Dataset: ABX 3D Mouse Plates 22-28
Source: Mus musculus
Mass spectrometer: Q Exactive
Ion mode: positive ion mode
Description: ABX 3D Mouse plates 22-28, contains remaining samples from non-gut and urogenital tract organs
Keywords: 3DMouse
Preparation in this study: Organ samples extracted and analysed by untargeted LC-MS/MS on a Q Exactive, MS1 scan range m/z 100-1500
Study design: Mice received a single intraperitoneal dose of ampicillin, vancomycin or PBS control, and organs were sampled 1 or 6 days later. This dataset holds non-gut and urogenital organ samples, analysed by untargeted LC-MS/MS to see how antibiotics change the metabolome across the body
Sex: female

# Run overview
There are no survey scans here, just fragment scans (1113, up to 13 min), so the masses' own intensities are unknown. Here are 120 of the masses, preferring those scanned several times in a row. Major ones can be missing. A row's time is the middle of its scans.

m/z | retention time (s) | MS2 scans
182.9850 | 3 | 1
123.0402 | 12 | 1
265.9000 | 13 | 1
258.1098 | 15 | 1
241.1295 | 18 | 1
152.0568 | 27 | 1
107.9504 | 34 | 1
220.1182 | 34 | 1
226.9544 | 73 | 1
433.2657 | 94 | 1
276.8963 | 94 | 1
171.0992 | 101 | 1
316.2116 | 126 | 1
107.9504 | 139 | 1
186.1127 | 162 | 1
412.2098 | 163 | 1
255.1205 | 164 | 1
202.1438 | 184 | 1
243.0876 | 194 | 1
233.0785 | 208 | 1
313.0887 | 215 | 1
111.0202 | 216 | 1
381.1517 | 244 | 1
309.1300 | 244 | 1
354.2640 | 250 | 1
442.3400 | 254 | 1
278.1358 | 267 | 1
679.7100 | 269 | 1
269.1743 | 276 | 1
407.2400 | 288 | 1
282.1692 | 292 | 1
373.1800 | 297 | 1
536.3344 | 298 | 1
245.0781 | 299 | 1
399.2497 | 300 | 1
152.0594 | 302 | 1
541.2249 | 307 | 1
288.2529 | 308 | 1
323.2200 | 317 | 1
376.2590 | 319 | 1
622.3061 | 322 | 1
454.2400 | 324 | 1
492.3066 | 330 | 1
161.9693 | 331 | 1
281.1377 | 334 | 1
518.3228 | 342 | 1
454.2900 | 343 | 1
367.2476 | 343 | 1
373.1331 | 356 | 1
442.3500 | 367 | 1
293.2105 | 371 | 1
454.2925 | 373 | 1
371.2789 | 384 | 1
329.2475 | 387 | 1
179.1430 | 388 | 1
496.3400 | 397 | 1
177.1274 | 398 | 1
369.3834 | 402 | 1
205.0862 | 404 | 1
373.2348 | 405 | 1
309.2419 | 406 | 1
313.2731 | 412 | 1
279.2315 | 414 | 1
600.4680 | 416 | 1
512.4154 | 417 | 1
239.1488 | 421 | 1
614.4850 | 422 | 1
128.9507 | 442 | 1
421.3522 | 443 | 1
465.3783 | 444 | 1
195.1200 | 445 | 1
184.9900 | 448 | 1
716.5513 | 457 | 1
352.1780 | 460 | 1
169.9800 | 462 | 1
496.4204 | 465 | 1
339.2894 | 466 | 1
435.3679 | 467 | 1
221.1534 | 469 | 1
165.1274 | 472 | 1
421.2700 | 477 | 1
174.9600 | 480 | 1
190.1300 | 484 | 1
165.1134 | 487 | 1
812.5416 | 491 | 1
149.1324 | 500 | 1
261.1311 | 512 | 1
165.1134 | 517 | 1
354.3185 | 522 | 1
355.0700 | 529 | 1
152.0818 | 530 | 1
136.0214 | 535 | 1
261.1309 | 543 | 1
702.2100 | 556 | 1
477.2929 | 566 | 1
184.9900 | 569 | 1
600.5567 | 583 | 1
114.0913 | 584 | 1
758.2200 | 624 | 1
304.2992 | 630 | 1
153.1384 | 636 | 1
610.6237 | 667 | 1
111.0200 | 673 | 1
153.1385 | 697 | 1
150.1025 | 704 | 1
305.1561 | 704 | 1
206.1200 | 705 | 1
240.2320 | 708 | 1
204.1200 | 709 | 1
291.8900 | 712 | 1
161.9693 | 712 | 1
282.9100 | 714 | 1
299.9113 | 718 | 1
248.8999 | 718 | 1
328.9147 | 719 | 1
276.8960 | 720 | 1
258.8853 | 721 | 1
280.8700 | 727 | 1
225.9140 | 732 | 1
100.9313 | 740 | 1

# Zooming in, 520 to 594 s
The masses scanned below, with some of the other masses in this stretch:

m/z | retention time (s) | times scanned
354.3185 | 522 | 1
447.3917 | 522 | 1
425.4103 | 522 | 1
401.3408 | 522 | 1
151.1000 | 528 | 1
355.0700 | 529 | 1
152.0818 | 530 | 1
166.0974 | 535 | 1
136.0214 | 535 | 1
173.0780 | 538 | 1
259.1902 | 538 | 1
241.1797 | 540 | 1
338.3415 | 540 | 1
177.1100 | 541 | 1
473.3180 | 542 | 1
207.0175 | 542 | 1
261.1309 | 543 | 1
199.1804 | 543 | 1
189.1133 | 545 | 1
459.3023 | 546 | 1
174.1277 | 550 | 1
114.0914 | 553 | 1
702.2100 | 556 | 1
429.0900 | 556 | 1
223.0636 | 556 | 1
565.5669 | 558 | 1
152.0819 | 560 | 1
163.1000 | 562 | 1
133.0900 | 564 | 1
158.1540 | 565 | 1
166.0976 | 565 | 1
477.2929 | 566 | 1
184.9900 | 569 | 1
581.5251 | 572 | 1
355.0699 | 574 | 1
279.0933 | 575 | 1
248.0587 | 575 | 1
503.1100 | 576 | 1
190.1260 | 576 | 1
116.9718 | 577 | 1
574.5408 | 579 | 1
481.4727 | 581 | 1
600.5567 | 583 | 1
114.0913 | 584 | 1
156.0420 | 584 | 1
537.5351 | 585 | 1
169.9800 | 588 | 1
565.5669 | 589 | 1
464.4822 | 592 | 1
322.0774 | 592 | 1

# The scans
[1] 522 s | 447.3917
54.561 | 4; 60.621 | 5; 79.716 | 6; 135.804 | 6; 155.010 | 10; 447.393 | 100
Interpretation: Composition C26H52N2NaO2+; not identified further. This ion alone may not settle the call.

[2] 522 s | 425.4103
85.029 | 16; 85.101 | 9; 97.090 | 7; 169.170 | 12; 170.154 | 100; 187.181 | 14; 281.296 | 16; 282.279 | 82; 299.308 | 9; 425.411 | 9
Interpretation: Ion C26H53N2O2+, likely [M+H]+ of C26H52N2O2; structure open.
Annotated peaks:
m/z 85.029 C4H5O2+
m/z 85.101 C6H13+
m/z 169.170 C10H21N2+
m/z 170.154 C10H20NO+
m/z 187.181 C10H23N2O+
m/z 281.296 C18H37N2+ (loss of C8H16O2)
m/z 282.279 C18H36NO+ (loss of C8H17NO)
m/z 425.411 C26H53N2O2+ precursor
Ranked candidates for C26H52N2O2 [M+H]+:
CCCCCCCCCCCCCCCC(=O)NCCNC(=O)CCCCCCC (in silico): 0.20
something else: 0.80

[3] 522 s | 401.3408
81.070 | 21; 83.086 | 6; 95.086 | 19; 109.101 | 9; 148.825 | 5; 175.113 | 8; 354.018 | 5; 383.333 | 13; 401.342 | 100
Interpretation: Composition C27H45O2+; not identified further. Class: Steroids and steroid derivatives.
Annotated peaks:
m/z 81.070 C6H9+
m/z 83.086 C6H11+
m/z 95.086 C7H11+
m/z 109.101 C8H13+
m/z 383.333 C27H43O+ (loss of H2O)
m/z 401.342 C27H45O2+ precursor

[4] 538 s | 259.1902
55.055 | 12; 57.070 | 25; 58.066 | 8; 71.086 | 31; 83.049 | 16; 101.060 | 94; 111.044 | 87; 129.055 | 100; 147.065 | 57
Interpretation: [M+H]+ of C14H26O4; probably Mono(2-ethylhexyl) adipate, CCCCC(CC)COC(=O)CCCCC(=O)O or a near isomer. Class: Fatty Acyls.
Annotated peaks:
m/z 55.055 C4H7+
m/z 57.070 C4H9+
m/z 71.086 C5H11+ (loss of C9H16O4)
m/z 83.049 C5H7O+ (loss of C9H20O3)
m/z 101.060 C5H9O2+ (loss of C9H18O2)
m/z 111.044 C6H7O2+
m/z 129.055 C6H9O3+ (loss of C8H18O)
m/z 147.065 C6H11O4+ (loss of C8H16)
Ranked candidates for C14H26O4 [M+H]+:
Mono(2-ethylhexyl) adipate, CCCCC(CC)COC(=O)CCCCC(=O)O: 0.40
Diisobutyl adipate, CC(C)COC(=O)CCCCC(=O)OCC(C)C: 0.04
something else: 0.56

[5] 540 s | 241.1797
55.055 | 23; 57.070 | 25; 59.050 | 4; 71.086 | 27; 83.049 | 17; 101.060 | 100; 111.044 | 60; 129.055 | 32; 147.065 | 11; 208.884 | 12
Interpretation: Comes out with scan 4, and together they fit one molecule, C14H26O4, as [M+H]+ there and [M+H-H2O]+ here. That would make the ion C14H25O3+.
Annotated peaks:
m/z 55.055 C4H7+ (loss of C10H18O3)
m/z 57.070 C4H9+ (loss of C10H16O3)
m/z 59.050 C3H7O+ (loss of C11H18O2)
m/z 71.086 C5H11+ (loss of C9H14O3)
m/z 83.049 C5H7O+ (loss of C9H18O2)
m/z 101.060 C5H9O2+ (loss of C9H16O)
m/z 111.044 C6H7O2+ (loss of C8H18O)
m/z 129.055 C6H9O3+ (loss of C8H16)

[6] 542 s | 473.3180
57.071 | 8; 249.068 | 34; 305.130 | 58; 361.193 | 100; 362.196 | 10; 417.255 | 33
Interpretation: Ion C29H46O3P+, likely [M+H]+ of C29H45O3P; structure open. Class: Benzene and substituted derivatives.
Annotated peaks:
m/z 57.071 C4H9+
m/z 249.068 C13H14O3P+
m/z 305.130 C17H22O3P+ (loss of C12H24)
m/z 361.193 C21H30O3P+ (loss of C8H16)
m/z 417.255 C25H38O3P+ (loss of C4H8)
Ranked candidates for C29H45O3P [M+H]+:
CC(C)(C)c1ccc(OP(C)(=O)Oc2ccc(C(C)(C)C)cc2C(C)(C)C)c(C(C)(C)C)c1: 0.25
bis(2,4-ditert-butylphenyl) methyl phosphite, COP(Oc1ccc(C(C)(C)C)cc1C(C)(C)C)Oc1ccc(C(C)(C)C)cc1C(C)(C)C: 0.14
Cc1cc(C(C)(C)C)c(OP(O)Oc2ccc(C(C)(C)C)cc2C(C)(C)C)c(C(C)(C)C)c1: 0.11
something else: 0.50

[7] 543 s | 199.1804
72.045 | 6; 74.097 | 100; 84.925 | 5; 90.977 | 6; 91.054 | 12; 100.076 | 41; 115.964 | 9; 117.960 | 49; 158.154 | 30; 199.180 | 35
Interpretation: Composition C11H23N2O+; not identified further.
Annotated peaks:
m/z 72.045 C3H6NO+ (loss of C8H17N)
m/z 74.097 C4H12N+ (loss of C7H11NO)
m/z 91.054 C7H7+
m/z 100.076 C5H10NO+ (loss of C6H13N)
m/z 158.154 C9H20NO+ (loss of C2H3N)
m/z 199.180 C11H23N2O+ precursor

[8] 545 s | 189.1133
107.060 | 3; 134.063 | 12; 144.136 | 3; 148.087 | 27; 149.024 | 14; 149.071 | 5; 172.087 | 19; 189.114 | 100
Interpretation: Composition C10H13N4+; not identified further.
Annotated peaks:
m/z 107.060 C6H7N2+ (loss of C4H6N2)
m/z 148.087 C8H10N3+ (loss of C2H3N)
m/z 172.087 C10H10N3+ (loss of NH3)
m/z 189.114 C10H13N4+ precursor

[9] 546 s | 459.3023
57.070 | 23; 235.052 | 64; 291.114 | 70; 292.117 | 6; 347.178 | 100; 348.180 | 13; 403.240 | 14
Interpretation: Ion C28H44O3P+, likely [M+H]+ of C28H43O3P; structure open. Class: Benzene and substituted derivatives.
Annotated peaks:
m/z 57.070 C4H9+
m/z 235.052 C12H12O3P+
m/z 291.114 C16H20O3P+ (loss of C12H24)
m/z 347.178 C20H28O3P+ (loss of C8H16)
m/z 403.240 C24H36O3P+ (loss of C4H8)
Ranked candidates for C28H43O3P [M+H]+:
bis(2,4-ditert-butylphenyl) hydrogen phosphite, CC(C)(C)c1ccc(OP(O)Oc2ccc(C(C)(C)C)cc2C(C)(C)C)c(C(C)(C)C)c1: 0.49
bis(3,5-ditert-butylphenyl) hydrogen phosphite, CC(C)(C)c1cc(OP(O)Oc2cc(C(C)(C)C)cc(C(C)(C)C)c2)cc(C(C)(C)C)c1: 0.03
bis(3,4-ditert-butylphenyl) hydrogen phosphite, CC(C)(C)c1ccc(OP(O)Oc2ccc(C(C)(C)C)c(C(C)(C)C)c2)cc1C(C)(C)C: 0.03
something else: 0.45

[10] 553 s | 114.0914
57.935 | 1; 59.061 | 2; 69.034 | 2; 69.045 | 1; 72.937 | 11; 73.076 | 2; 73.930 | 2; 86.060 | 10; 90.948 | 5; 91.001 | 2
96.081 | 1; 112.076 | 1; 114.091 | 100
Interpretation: Composition C6H12NO+; not identified further.

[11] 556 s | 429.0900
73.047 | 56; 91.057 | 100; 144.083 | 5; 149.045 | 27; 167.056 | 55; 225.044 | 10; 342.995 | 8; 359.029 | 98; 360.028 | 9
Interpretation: Likely siloxane background ion.

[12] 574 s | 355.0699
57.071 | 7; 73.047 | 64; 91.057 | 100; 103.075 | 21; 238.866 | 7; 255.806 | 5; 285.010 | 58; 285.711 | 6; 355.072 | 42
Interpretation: Likely siloxane background ion.

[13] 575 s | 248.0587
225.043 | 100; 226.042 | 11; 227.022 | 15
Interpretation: Likely siloxane background ion.

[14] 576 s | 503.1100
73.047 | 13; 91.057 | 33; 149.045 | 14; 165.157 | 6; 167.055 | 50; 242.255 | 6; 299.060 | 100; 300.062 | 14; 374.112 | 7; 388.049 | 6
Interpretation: Likely siloxane background ion.

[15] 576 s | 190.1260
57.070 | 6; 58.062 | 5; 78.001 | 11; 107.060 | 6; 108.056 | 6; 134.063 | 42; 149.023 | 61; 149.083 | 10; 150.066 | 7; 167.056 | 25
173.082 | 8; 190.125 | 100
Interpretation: Ion C9H20NOS+, likely [M+H]+ of C9H19NOS; structure open.

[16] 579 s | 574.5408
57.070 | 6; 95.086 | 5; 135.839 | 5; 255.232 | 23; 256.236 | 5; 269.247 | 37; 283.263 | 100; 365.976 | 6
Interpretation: Ion C34H72NO5+, likely [M+NH4]+ of C34H68O5; structure open. Class: Fatty Acyls.
Annotated peaks:
m/z 57.070 C4H9+
m/z 95.086 C7H11+
m/z 255.232 C16H31O2+
m/z 269.247 C17H33O2+
m/z 283.263 C18H35O2+
Ranked candidates for C34H68O5 [M+NH4]+:
2-[2-(2-tetradecoxyethoxy)ethoxy]ethyl tetradecanoate, CCCCCCCCCCCCCCOCCOCCOCCOC(=O)CCCCCCCCCCCCC: 0.22
2-[2-(2-dodecoxyethoxy)ethoxy]ethyl hexadecanoate, CCCCCCCCCCCCCCCC(=O)OCCOCCOCCOCCCCCCCCCCCC: 0.13
CCCCCCCCCCCCCCCCCCCCCCCCCCCC(=O)OCCOCCOCCO (in silico): 0.09
something else: 0.56

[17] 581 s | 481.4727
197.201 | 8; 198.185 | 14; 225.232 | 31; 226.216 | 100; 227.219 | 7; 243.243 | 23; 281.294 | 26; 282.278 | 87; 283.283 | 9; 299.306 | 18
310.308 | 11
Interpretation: Ion C30H61N2O2+, likely [M+H]+ of C30H60N2O2; structure open.
Annotated peaks:
m/z 197.201 C12H25N2+
m/z 198.185 C12H24NO+
m/z 225.232 C14H29N2+
m/z 226.216 C14H28NO+
m/z 243.243 C14H31N2O+
m/z 281.294 C18H37N2+
m/z 282.278 C18H36NO+ (loss of C12H25NO)
m/z 299.306 C18H39N2O+ (loss of C12H22O)
Ranked candidates for C30H60N2O2 [M+H]+:
CCCCCCCCCCCCCCCC(=O)NCCNC(=O)CCCCCCCCCCC (in silico): 0.18
something else: 0.82

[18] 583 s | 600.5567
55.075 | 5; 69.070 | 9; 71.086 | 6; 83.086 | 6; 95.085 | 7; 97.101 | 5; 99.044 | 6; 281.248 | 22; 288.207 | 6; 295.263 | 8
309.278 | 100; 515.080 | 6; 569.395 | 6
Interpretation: Level 4: C36H70O5 | [M+NH4]+.
Annotated peaks:
m/z 69.070 C5H9+
m/z 71.086 C5H11+
m/z 83.086 C6H11+
m/z 95.085 C7H11+
m/z 97.101 C7H13+
m/z 99.044 C5H7O2+
m/z 281.248 C18H33O2+
m/z 295.263 C19H35O2+
m/z 309.278 C20H37O2+

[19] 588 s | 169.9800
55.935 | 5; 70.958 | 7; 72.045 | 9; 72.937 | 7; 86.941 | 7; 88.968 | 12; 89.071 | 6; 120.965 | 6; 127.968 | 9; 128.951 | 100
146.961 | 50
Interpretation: Likely inorganic or metal-containing ion.

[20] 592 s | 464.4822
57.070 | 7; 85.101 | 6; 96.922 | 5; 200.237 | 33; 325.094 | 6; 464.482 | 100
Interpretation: Composition C31H62NO+; not identified further.
Annotated peaks:
m/z 57.070 C4H9+
m/z 85.101 C6H13+
m/z 200.237 C13H30N+
m/z 464.482 C31H62NO+ precursor
Ranked candidates for C31H61NO [M+H]+:
N-tridecyloctadec-9-enamide, CCCCCCCCC=CCCCCCCCC(=O)NCCCCCCCCCCCCC: 0.40
N-dodecyl-N-methyloctadec-9-enamide, CCCCCCCCC=CCCCCCCCC(=O)N(C)CCCCCCCCCCCC: 0.04
something else: 0.56

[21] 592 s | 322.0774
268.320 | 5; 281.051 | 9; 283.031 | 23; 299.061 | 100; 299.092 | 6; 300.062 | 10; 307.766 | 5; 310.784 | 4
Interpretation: Likely siloxane background ion.

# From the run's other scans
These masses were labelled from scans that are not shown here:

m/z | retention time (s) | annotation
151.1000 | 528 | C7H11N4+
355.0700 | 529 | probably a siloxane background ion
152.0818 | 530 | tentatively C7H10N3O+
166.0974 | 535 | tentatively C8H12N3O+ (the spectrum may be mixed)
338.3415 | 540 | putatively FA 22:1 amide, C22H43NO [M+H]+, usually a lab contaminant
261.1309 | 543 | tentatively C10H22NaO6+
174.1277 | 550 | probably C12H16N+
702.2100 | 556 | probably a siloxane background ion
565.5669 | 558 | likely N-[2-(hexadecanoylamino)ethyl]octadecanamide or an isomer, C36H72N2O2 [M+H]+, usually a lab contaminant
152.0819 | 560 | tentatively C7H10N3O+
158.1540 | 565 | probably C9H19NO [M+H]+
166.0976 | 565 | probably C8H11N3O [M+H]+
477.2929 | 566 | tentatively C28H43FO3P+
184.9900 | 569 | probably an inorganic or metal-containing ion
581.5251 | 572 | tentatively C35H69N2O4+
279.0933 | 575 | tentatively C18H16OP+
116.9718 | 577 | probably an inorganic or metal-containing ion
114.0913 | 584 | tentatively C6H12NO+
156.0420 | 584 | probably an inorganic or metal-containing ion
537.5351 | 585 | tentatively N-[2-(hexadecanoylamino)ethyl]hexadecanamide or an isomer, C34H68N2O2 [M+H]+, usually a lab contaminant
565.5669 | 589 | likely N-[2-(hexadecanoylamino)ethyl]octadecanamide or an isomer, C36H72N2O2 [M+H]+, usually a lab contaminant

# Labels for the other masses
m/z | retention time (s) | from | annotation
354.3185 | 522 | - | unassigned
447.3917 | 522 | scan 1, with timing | probably [M+Na]+ of the molecule that gives 425.4103 (C26H52N2O2)
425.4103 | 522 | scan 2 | probably C26H52N2O2 [M+H]+
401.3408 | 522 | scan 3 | C27H45O2+
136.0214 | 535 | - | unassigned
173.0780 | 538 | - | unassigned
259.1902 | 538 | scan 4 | likely Mono(2-ethylhexyl) adipate or an isomer, C14H26O4 [M+H]+, usually a lab contaminant
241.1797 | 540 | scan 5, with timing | probably [M+H-H2O]+ of the molecule that gives 259.1902 (likely Mono(2-ethylhexyl) adipate or an isomer), usually a lab contaminant
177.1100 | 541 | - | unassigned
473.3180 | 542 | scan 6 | probably C29H45O3P [M+H]+
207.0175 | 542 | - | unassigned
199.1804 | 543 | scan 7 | C11H23N2O+
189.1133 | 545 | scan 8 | C10H13N4+
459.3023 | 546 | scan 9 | probably C28H43O3P [M+H]+
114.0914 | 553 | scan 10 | probably C6H12NO+
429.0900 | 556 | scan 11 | probably a siloxane background ion
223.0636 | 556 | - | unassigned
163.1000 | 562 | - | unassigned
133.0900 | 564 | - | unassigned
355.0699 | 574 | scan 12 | probably a siloxane background ion
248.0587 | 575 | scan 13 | probably a siloxane background ion
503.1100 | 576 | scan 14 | probably a siloxane background ion
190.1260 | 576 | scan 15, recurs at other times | probably C9H19NOS [M+H]+ (perhaps background, or a peak's tail)
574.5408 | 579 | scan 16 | probably C34H68O5 [M+NH4]+
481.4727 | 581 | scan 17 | probably C30H60N2O2 [M+H]+
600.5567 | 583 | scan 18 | probably C36H70O5 [M+NH4]+
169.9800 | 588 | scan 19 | probably an inorganic or metal-containing ion
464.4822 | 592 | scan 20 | C31H62NO+
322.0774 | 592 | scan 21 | probably a siloxane background ion

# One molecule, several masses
- At 522 s, 2 masses probably come from one molecule, C26H52N2O2: 425.4103 [M+H]+ and 447.3917 [M+Na]+.
- At 538 s, 2 masses probably come from one molecule, likely Mono(2-ethylhexyl) adipate or an isomer (C14H26O4), usually a lab contaminant: 259.1902 [M+H]+ and 241.1797 [M+H-H2O]+.